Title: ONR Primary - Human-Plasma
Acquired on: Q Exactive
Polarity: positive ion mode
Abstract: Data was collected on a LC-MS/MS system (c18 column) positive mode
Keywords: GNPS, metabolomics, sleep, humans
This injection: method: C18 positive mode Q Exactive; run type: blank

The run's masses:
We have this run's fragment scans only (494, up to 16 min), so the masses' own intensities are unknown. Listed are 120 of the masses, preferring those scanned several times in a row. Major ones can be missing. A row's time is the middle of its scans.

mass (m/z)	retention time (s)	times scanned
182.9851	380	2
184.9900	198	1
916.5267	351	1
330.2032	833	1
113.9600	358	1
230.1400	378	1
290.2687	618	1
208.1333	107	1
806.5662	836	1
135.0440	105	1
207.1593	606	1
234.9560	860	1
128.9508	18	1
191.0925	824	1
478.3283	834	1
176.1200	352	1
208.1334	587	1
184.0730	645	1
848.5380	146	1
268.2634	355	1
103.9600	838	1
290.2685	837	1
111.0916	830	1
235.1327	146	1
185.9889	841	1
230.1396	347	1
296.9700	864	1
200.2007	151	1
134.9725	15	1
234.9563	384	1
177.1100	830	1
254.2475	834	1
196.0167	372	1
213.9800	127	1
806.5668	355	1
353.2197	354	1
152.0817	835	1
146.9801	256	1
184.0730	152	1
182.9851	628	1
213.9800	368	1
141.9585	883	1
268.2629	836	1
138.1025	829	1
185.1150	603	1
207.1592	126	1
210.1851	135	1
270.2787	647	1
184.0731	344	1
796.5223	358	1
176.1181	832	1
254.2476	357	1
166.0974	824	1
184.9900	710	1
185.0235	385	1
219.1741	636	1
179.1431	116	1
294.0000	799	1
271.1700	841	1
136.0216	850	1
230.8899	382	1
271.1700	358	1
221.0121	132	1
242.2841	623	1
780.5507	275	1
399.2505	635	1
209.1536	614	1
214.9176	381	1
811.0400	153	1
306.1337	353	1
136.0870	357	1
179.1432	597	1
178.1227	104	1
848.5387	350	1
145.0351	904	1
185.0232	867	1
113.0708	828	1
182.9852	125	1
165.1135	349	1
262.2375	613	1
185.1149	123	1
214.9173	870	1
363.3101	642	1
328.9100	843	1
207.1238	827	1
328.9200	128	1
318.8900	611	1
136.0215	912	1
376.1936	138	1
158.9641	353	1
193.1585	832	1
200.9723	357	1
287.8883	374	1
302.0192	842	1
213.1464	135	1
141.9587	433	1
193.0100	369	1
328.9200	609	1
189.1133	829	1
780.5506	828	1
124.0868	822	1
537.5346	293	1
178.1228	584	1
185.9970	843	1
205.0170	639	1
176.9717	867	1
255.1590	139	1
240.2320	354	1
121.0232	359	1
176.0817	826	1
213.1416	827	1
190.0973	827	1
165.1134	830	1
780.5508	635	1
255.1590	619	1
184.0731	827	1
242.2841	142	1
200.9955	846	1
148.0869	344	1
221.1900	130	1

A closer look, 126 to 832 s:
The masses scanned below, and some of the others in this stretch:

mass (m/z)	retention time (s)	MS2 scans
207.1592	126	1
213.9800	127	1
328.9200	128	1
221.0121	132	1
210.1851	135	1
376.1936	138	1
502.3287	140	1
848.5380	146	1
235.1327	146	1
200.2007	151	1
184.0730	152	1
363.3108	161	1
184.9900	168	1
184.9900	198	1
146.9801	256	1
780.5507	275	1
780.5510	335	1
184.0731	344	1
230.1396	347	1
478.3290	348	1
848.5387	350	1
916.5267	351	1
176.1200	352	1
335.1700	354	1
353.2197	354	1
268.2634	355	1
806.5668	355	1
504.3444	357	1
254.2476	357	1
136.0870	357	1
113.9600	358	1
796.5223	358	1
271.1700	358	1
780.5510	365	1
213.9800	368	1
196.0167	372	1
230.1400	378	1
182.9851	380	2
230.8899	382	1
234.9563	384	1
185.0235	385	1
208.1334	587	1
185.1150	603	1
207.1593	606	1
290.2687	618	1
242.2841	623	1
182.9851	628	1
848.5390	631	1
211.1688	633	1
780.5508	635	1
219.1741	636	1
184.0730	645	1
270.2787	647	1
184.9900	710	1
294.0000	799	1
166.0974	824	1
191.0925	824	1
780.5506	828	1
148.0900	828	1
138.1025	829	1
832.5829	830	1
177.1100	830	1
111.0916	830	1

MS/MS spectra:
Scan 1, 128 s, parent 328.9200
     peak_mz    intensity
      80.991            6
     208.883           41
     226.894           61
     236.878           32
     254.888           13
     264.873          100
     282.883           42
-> Reads as inorganic or metal-containing ion. Estimated probability 0.80.

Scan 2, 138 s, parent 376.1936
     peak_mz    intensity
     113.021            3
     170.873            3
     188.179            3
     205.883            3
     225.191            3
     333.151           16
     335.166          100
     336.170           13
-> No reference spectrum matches. Ranked ion formulas (unconfirmed): C21H30NO3S+, score 0.19; C15H31NNaO8+, score 0.10.

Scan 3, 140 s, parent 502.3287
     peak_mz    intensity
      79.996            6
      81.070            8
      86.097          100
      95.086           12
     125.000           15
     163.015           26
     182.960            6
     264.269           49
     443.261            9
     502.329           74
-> Best ion formula, uncertain: C26H49NO6P+. This spectrum alone may not be enough to confirm it. Estimated probability 0.60.
Peak formulas, by exact mass:
  81.070 C6H9+
  86.097 C5H12N+
  95.086 C7H11+
  125.000 C2H6O4P+
  163.015 C5H8O4P+
  264.269 C18H34N+
  502.329 precursor

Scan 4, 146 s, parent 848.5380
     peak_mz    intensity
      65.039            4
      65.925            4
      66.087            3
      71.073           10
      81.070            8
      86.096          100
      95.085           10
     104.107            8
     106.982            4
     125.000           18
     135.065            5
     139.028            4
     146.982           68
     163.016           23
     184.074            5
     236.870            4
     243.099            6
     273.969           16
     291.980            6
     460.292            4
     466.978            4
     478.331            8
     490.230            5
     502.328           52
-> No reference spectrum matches. No confident formula.

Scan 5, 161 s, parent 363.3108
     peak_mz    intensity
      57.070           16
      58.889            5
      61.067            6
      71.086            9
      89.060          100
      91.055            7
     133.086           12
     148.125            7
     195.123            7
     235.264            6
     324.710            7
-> Tentatively 3,6,9,12-Tetraoxatetracosan-1-ol, CCCCCCCCCCCCOCCOCCOCCOCCO or a related isomer (C20H42O5, [M+H]+). Estimated probability 0.52. Class: Organooxygen compounds.
Peak formulas, by exact mass:
  57.070 C4H9+
  71.086 C5H11+
  91.055 C7H7+
  195.123 C8H19O5+ loss of C12H24

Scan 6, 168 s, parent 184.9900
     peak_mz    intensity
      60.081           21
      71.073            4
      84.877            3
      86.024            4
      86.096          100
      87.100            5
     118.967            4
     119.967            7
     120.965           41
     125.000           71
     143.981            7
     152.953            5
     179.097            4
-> Reads as inorganic or metal-containing ion. Estimated probability 0.80.

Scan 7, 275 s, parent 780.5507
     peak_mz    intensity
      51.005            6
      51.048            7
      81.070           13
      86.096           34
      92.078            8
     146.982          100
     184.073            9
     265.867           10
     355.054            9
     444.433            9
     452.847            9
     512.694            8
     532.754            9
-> Best ion formula, uncertain: C42H80NNaO8P+. Estimated probability 0.88. Class: Glycerophospholipids.
Peak formulas, by exact mass:
  81.070 C6H9+
  86.096 C5H12N+
  146.982 C2H5NaO4P+

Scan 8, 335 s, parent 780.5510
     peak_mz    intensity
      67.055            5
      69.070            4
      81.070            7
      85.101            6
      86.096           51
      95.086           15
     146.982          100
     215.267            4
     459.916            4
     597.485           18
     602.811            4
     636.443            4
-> Likely formula C42H80NO8P ([M+Na]+, ion C42H80NNaO8P+). Estimated probability 0.76. Class: Glycerophospholipids.
Peak formulas, by exact mass:
  67.055 C5H7+
  81.070 C6H9+
  85.101 C6H13+
  86.096 C5H12N+
  95.086 C7H11+
  146.982 C2H5NaO4P+

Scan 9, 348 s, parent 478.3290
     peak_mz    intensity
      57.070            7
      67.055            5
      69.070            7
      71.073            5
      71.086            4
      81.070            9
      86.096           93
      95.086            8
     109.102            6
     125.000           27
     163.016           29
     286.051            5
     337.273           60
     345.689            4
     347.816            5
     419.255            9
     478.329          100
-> Likely the lipid LPC 16:0 (C24H50NO7P, [M+H-H2O]+). Estimated probability 0.79.
Peak formulas, by exact mass:
  57.070 C4H9+
  67.055 C5H7+
  69.070 C5H9+
  71.086 C5H11+
  81.070 C6H9+
  86.096 C5H12N+
  95.086 C7H11+
  109.102 C8H13+
  125.000 C2H6O4P+
  163.016 C5H8O4P+
  337.273 C21H37O3+
  419.255 C21H40O6P+ loss of C3H9N
  478.329 precursor

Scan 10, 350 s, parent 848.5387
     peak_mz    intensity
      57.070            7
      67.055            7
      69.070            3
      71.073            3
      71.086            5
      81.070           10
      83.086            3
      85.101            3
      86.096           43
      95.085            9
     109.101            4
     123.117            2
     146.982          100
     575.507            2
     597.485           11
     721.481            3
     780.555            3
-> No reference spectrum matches. No confident formula.

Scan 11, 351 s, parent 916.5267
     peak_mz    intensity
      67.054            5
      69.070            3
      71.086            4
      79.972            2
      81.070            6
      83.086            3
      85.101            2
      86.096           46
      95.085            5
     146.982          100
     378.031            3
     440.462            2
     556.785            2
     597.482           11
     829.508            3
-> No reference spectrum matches. No confident formula.

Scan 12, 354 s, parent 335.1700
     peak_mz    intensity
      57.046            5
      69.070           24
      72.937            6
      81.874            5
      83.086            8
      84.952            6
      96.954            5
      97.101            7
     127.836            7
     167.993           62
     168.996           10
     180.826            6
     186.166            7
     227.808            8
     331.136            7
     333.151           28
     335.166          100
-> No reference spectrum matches. No confident formula.

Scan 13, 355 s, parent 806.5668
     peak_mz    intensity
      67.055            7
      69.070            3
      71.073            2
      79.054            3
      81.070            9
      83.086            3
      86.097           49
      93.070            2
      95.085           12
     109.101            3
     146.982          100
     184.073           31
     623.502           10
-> Likely formula C44H82NO8P ([M+Na]+, ion C44H82NNaO8P+). Estimated probability 0.81. Class: Glycerophospholipids.
Peak formulas, by exact mass:
  67.055 C5H7+
  81.070 C6H9+
  86.097 C5H12N+
  95.085 C7H11+
  146.982 C2H5NaO4P+

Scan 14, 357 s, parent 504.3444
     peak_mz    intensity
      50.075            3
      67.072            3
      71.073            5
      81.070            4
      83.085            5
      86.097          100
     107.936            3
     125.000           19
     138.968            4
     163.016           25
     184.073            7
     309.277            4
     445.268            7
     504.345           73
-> Best ion formula, uncertain: C26H51NO6P+. Estimated probability 0.84. Class: Glycerophospholipids.
Peak formulas, by exact mass:
  83.085 C6H11+
  86.097 C5H12N+
  125.000 C2H6O4P+
  163.016 C5H8O4P+
  184.073 C5H15NO4P+
  504.345 precursor

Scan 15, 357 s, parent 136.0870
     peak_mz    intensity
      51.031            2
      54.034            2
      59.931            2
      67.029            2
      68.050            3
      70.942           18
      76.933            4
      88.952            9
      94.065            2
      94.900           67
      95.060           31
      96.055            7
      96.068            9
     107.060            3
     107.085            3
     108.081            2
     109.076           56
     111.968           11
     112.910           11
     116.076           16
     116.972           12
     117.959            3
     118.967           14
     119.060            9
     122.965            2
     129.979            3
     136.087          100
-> Best ion formula, uncertain: C7H10N3+.

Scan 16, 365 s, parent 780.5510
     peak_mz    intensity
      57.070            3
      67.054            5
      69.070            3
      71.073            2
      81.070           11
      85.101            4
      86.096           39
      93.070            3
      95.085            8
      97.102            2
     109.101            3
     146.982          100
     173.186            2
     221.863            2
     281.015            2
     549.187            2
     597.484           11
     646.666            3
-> Likely formula C42H80NO8P ([M+Na]+, ion C42H80NNaO8P+). Estimated probability 0.86. Class: Glycerophospholipids.
Peak formulas, by exact mass:
  67.054 C5H7+
  81.070 C6H9+
  86.096 C5H12N+
  95.085 C7H11+
  146.982 C2H5NaO4P+

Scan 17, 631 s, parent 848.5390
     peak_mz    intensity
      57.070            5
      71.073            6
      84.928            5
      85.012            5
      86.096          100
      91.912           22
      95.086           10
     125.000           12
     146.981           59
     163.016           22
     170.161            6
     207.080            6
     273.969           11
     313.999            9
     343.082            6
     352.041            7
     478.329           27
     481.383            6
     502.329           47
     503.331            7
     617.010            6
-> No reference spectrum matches. No confident formula.

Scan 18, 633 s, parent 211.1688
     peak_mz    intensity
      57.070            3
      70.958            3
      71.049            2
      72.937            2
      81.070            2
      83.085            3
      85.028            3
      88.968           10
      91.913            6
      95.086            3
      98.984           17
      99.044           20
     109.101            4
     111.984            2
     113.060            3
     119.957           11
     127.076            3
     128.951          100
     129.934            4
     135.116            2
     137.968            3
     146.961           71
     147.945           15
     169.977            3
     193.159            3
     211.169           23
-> The ion is C13H23O2+. A better scan would help confirm this. Much of the strong signal is not assigned to this ion.

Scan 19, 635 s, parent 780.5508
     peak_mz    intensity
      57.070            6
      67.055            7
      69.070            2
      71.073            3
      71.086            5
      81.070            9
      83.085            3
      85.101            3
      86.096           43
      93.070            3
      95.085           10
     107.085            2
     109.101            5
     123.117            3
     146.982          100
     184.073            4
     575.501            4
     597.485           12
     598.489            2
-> Likely formula C42H80NO8P ([M+Na]+, ion C42H80NNaO8P+). Estimated probability 0.89. Class: Glycerophospholipids.
Peak formulas, by exact mass:
  57.070 C4H9+
  67.055 C5H7+
  71.086 C5H11+
  81.070 C6H9+
  86.096 C5H12N+
  95.085 C7H11+
  109.101 C8H13+
  146.982 C2H5NaO4P+

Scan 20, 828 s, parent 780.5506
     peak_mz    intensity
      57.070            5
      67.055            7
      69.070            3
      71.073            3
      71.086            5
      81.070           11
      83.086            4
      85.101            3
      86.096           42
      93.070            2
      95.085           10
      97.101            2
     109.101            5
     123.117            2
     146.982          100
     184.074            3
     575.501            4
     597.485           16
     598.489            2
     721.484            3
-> Likely formula C42H80NO8P ([M+Na]+, ion C42H80NNaO8P+). Estimated probability 0.89. Class: Glycerophospholipids.
Peak formulas, by exact mass:
  57.070 C4H9+
  67.055 C5H7+
  71.086 C5H11+
  81.070 C6H9+
  83.086 C6H11+
  86.096 C5H12N+
  95.085 C7H11+
  109.101 C8H13+
  146.982 C2H5NaO4P+

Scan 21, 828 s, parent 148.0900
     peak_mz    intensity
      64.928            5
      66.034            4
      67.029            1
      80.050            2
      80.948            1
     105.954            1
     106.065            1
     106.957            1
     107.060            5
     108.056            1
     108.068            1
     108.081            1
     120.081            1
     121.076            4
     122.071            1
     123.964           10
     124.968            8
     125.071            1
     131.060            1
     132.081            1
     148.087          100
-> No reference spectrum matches. No confident formula.

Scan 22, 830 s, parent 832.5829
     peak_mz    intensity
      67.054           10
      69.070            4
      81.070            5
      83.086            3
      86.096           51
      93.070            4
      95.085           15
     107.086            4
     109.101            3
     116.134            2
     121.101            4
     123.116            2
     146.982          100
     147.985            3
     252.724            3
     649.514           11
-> Likely formula C46H84NO8P ([M+Na]+, ion C46H84NNaO8P+). Estimated probability 0.81. Class: Glycerophospholipids.
Peak formulas, by exact mass:
  67.054 C5H7+
  69.070 C5H9+
  81.070 C6H9+
  86.096 C5H12N+
  93.070 C7H9+
  95.085 C7H11+
  146.982 C2H5NaO4P+

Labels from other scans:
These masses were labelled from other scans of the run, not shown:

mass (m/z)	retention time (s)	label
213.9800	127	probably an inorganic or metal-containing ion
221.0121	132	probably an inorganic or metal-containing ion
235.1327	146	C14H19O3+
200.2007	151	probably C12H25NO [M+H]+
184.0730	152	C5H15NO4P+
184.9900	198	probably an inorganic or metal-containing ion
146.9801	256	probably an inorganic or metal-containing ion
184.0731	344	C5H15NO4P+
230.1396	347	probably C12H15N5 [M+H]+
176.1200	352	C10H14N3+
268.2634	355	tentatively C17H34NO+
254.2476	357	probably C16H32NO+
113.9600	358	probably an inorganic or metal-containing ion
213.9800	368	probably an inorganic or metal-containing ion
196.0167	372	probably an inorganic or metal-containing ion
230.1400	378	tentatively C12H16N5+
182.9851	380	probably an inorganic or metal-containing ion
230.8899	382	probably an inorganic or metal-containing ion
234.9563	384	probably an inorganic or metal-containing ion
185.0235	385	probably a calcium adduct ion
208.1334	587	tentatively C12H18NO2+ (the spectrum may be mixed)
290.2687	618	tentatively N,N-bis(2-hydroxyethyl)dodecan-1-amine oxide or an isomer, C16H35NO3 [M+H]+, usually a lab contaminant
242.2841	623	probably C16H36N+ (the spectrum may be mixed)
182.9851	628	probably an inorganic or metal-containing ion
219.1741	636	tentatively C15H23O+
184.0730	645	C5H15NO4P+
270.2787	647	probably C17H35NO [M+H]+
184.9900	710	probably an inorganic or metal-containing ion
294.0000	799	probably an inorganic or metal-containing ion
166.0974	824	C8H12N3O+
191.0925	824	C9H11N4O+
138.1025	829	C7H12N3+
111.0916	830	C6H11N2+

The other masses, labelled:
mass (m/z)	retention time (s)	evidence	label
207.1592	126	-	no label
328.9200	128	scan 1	probably an inorganic or metal-containing ion
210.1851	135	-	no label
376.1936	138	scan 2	no label
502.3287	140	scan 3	tentatively C26H49NO6P+
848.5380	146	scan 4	no label
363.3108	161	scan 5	tentatively 3,6,9,12-Tetraoxatetracosan-1-ol or an isomer, C20H42O5 [M+H]+, usually a lab contaminant
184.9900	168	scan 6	probably an inorganic or metal-containing ion
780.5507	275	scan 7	tentatively C42H80NNaO8P+
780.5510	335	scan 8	probably C42H80NO8P [M+Na]+
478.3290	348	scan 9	likely LPC 16:0, C24H50NO7P [M+H-H2O]+
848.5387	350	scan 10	no label
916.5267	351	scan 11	no label
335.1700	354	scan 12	no label
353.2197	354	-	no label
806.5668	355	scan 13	probably C44H82NO8P [M+Na]+
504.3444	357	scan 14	tentatively C26H51NO6P+
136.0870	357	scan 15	tentatively C7H10N3+
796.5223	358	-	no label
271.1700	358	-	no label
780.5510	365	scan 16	probably C42H80NO8P [M+Na]+
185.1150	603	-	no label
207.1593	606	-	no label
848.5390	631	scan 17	no label
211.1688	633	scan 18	probably C13H23O2+ (the spectrum may be mixed)
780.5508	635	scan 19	probably C42H80NO8P [M+Na]+
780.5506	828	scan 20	probably C42H80NO8P [M+Na]+
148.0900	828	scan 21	no label
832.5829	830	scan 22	probably C46H84NO8P [M+Na]+
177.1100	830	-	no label